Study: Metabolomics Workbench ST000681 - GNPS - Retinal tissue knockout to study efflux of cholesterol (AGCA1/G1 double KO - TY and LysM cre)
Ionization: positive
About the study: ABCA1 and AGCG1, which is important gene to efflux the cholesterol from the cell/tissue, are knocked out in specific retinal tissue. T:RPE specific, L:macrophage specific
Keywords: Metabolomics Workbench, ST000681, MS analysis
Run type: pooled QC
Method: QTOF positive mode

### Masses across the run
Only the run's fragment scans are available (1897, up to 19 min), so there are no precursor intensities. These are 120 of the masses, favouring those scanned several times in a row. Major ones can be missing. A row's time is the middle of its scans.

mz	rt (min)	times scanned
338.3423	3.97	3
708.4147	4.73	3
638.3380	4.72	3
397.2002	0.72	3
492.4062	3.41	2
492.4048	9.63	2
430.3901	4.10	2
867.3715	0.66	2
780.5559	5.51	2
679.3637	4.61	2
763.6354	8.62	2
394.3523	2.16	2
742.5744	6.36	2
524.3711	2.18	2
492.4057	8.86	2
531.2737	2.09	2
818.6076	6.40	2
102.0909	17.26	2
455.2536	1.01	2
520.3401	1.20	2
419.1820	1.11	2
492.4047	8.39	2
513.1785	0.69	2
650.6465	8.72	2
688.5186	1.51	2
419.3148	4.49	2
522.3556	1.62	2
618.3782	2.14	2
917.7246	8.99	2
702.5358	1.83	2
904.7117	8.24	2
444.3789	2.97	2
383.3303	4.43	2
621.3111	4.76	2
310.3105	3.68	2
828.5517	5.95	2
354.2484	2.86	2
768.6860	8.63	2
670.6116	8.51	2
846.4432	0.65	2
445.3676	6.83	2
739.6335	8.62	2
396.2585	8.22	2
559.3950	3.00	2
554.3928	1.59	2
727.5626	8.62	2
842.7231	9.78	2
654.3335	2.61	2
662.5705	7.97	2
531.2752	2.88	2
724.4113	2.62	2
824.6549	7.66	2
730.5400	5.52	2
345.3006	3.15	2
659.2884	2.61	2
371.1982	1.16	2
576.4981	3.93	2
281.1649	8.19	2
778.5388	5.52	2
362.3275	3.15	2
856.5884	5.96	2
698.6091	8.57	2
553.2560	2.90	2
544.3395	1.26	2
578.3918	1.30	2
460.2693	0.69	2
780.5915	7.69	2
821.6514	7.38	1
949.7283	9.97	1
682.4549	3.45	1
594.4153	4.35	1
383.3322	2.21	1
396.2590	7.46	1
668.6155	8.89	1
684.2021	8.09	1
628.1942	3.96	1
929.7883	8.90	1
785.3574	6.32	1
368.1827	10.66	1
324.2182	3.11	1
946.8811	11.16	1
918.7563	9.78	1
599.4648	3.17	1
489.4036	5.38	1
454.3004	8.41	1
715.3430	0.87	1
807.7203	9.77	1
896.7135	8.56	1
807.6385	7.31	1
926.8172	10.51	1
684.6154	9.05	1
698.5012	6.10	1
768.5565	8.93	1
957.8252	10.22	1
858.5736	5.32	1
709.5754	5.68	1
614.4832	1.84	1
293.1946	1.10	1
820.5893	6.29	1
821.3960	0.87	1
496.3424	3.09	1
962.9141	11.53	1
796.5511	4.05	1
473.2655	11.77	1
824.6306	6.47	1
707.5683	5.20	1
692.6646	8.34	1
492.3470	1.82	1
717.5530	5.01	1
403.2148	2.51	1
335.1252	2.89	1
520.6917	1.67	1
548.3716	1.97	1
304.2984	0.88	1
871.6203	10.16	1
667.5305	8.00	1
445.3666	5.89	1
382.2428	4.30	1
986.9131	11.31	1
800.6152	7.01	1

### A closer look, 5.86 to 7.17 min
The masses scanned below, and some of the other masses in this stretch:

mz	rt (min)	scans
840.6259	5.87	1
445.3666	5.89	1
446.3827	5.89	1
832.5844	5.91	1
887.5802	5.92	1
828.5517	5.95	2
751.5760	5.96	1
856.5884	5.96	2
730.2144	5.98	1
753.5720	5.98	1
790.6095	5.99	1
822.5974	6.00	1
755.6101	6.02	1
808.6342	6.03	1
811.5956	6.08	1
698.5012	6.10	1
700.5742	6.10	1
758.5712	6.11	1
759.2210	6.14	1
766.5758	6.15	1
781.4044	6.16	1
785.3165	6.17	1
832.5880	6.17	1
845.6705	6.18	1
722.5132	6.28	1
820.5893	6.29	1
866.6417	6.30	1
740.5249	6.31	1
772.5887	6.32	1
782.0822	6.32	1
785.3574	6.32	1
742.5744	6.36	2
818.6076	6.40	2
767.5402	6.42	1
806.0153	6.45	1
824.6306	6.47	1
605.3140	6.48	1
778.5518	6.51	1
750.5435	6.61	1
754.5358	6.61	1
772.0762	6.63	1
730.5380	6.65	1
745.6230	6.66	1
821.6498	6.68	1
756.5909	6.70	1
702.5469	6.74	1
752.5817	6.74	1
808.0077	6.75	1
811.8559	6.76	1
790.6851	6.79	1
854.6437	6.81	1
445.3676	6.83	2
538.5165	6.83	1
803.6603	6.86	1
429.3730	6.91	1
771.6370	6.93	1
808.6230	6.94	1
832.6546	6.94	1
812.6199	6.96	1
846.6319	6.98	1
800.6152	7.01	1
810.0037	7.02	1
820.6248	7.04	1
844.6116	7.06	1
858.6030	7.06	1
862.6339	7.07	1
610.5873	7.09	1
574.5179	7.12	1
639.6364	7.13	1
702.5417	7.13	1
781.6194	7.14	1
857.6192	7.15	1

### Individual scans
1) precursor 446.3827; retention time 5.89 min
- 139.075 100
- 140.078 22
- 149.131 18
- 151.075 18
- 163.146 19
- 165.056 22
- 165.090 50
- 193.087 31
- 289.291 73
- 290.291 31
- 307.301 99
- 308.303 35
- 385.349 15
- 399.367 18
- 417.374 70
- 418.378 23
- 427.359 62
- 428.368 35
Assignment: No confident match or formula.

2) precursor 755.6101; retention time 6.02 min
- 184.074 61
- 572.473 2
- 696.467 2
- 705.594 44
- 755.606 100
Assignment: sphingomyelin; SM 38:3;O2; C43H83N2O6P; [M+H]+.
Assigned peaks:
755.606 = C43H84N2O6P+ (precursor)
184.074 = C5H15NO4P+

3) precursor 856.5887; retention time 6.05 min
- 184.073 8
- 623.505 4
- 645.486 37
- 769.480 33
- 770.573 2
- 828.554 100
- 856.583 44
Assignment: Ion formula probably C50H83NO8P+. This scan alone may not settle the call.
Assigned peaks:
856.583 = C50H83NO8P+ (precursor)
828.554 = C48H79NO8P+ (loss of C2H4)
769.480 = C45H70O8P+ (loss of C5H13N)
184.073 = C5H15NO4P+

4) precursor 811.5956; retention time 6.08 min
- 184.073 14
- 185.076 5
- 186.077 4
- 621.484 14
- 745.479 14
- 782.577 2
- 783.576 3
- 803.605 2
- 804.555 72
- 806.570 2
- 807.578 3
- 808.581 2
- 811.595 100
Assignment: Ion formula probably C45H84N2O8P+. Another ion of the same compound would help confirm this.

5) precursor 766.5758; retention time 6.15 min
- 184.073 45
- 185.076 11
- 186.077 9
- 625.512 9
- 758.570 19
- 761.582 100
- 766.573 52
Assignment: Ion formula probably C44H81NO7P+. Much of the strong signal is not assigned to this ion.

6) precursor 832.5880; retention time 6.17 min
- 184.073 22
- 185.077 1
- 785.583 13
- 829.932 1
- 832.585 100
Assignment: Likely formula C48H82NO8P ([M+H]+, ion C48H83NO8P+). Class: Glycerophospholipids.
Assigned peaks:
832.585 = C48H83NO8P+ (precursor)
184.073 = C5H15NO4P+

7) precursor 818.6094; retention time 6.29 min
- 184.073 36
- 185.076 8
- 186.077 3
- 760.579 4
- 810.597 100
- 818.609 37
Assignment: Ion formula probably C48H85NO7P+. Much of the strong signal is not assigned to this ion.

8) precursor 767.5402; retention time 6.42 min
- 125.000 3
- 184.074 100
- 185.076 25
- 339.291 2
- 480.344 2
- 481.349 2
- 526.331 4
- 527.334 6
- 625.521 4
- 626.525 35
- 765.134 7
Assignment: The ion is C43H77NO8P+. Class: Glycerophospholipids. The selected precursor is its M+1 isotope peak.

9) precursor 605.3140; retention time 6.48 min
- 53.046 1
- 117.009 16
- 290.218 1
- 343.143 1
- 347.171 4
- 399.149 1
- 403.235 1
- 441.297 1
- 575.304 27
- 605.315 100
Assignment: Mass differences fit CH2O to 575.304.

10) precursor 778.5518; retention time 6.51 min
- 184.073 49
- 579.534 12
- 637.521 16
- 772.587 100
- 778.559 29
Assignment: Ion formula probably C43H82KNO6P+. Another ion of the same compound would help confirm this.

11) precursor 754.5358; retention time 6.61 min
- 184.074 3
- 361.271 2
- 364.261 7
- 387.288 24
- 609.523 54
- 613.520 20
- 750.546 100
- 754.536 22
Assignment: Ion formula probably C42H77NO8P+. This scan alone may not settle the call.

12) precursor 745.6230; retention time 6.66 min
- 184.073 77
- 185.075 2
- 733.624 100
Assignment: The ion is C42H86N2O6P+.
Assigned peaks:
184.073 = C5H15NO4P+

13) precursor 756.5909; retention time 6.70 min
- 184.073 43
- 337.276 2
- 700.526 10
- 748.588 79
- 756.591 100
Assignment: Ion formula probably C43H83NO7P+.

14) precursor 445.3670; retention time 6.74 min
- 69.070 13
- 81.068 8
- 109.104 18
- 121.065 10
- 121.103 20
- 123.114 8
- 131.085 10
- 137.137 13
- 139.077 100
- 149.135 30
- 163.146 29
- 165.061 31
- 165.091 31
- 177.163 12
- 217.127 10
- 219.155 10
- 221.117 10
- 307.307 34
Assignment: Fragments with one fitting formula: 131.085 C10H11+, 121.065 C8H9O+, 69.070 C5H9+.

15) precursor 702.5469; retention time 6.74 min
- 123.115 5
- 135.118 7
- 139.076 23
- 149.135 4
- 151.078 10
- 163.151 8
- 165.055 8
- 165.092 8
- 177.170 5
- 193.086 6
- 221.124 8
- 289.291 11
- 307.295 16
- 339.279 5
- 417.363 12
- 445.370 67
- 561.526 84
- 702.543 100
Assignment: Mass differences fit C2H8NO4P to 561.526. Fragments with one fitting formula: 165.092 C10H13O2+.

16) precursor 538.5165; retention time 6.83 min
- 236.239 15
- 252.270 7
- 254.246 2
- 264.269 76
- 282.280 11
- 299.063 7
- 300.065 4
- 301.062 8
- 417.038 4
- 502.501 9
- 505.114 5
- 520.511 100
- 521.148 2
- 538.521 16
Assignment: A weak lead: Cer 34:1;O2, C34H67NO3, [M+H]+.
Assigned peaks:
538.521 = C34H68NO3+ (precursor)
520.511 = C34H66NO2+ (loss of H2O)
282.280 = C18H36NO+
264.269 = C18H34N+
252.270 = C17H34N+

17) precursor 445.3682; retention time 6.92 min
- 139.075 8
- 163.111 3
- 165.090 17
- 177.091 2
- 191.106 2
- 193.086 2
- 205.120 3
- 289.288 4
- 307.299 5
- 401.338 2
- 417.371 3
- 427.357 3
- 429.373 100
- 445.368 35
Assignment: Ion formula probably C29H49O3+. This scan alone may not settle the call.

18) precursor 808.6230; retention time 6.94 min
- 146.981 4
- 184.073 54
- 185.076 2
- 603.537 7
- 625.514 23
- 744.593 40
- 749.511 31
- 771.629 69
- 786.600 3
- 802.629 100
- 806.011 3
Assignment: Ion formula probably C47H87NO7P+.

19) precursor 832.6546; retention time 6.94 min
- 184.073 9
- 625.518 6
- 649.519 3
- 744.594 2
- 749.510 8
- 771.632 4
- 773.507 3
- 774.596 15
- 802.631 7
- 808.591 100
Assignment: Ion formula probably C45H91N3O8P+. Another ion of the same compound would help confirm this. Much of the strong signal is not assigned to this ion.

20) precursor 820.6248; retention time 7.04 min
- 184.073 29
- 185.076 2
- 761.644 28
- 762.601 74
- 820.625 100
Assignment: Ion formula probably C48H87NO7P+. This scan alone may not settle the call.

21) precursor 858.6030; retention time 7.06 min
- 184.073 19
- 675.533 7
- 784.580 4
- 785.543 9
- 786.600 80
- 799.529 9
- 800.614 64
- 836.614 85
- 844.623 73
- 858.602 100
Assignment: Ion formula probably C50H85NO8P+. This scan alone may not settle the call.

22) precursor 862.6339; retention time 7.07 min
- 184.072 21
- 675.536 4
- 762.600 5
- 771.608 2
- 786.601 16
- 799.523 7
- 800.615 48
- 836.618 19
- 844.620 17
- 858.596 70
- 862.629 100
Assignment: Ion formula probably C50H89NO8P+.

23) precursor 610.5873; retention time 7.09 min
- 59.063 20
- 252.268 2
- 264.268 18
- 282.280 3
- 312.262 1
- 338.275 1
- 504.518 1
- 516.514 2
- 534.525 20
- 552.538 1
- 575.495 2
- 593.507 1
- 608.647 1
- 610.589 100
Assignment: Reads as inorganic or metal-containing ion. This scan alone may not settle the call.

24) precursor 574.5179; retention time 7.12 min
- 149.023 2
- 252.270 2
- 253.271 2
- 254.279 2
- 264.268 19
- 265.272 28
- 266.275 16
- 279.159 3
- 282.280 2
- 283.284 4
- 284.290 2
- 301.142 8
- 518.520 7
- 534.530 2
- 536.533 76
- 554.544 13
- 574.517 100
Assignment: The ion is C35H69NNaO3+. This scan alone may not settle the call.

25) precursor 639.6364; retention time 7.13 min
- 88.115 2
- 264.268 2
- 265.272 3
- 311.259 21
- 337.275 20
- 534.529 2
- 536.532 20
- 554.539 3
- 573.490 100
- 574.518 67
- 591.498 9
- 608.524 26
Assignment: Reads as inorganic or metal-containing ion. This scan alone may not settle the call.

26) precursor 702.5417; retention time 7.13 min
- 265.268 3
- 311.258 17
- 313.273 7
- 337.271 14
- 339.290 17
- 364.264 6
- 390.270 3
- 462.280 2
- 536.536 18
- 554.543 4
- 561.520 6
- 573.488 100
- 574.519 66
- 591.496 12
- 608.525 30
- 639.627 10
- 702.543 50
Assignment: Likely formula C39H76NO7P ([M+H]+, ion C39H77NO7P+). Class: Glycerophospholipids. This scan alone may not settle the call.
Assigned peaks:
702.543 = C39H77NO7P+ (precursor)
574.519 = C37H68NO3+
573.488 = C37H65O4+
364.264 = C25H34NO+
339.290 = C21H39O3+
313.273 = C19H37O3+
311.258 = C19H35O3+

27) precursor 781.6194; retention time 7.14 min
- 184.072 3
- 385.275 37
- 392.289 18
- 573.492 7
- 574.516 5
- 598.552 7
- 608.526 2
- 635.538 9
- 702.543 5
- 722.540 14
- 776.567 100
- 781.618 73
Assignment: Ion formula probably C43H87N2NaO6P+.

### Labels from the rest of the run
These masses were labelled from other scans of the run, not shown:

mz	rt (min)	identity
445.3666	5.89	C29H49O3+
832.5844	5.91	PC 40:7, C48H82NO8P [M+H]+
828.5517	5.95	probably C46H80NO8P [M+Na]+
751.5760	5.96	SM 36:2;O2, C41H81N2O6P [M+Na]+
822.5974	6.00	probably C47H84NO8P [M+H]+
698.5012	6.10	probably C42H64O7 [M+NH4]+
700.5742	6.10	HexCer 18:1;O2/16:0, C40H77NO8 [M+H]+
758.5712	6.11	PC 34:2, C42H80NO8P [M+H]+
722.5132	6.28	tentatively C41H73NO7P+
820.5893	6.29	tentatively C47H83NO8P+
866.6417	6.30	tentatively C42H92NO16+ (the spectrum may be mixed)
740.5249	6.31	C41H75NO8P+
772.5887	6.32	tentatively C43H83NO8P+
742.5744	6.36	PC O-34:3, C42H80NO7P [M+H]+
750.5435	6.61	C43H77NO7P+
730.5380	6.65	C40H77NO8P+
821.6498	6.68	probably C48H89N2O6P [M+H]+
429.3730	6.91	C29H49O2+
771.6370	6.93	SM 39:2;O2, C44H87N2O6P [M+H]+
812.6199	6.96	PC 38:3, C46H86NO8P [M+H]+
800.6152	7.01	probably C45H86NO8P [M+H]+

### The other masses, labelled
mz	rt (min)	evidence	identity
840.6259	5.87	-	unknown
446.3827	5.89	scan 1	unknown
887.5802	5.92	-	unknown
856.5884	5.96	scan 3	tentatively C50H83NO8P+
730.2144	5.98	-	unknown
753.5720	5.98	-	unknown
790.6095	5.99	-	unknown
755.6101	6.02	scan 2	SM 38:3;O2, C43H83N2O6P [M+H]+
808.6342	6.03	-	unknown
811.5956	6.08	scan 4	tentatively C45H84N2O8P+
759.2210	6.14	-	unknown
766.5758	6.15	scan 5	tentatively C44H81NO7P+ (the spectrum may be mixed)
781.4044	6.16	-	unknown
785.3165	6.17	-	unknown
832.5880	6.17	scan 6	probably C48H82NO8P [M+H]+
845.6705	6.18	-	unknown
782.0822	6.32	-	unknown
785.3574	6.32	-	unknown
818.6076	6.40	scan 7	tentatively C48H85NO7P+ (the spectrum may be mixed)
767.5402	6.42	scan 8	perhaps an isotope peak of C43H77NO8P+
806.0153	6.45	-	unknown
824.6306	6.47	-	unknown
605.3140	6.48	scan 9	unknown
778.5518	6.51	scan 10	tentatively C43H82KNO6P+
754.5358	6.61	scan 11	tentatively C42H77NO8P+
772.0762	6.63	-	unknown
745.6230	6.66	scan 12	C42H86N2O6P+
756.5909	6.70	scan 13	tentatively C43H83NO7P+
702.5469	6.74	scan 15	unknown
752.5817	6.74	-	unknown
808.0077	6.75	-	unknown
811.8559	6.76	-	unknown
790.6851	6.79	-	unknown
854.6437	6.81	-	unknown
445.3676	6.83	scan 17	tentatively C29H49O3+
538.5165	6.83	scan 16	tentatively Cer 34:1;O2, C34H67NO3 [M+H]+
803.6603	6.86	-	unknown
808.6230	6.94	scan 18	tentatively C47H87NO7P+
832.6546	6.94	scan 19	tentatively C45H91N3O8P+ (the spectrum may be mixed)
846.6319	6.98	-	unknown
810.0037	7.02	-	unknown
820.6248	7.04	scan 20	tentatively C48H87NO7P+
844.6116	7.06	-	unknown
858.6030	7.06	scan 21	tentatively C50H85NO8P+
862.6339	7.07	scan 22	tentatively C50H89NO8P+
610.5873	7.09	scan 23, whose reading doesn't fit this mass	unknown
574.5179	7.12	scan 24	probably C35H69NNaO3+
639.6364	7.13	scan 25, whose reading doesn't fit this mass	unknown
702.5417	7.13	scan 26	probably C39H76NO7P [M+H]+
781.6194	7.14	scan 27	tentatively C43H87N2NaO6P+
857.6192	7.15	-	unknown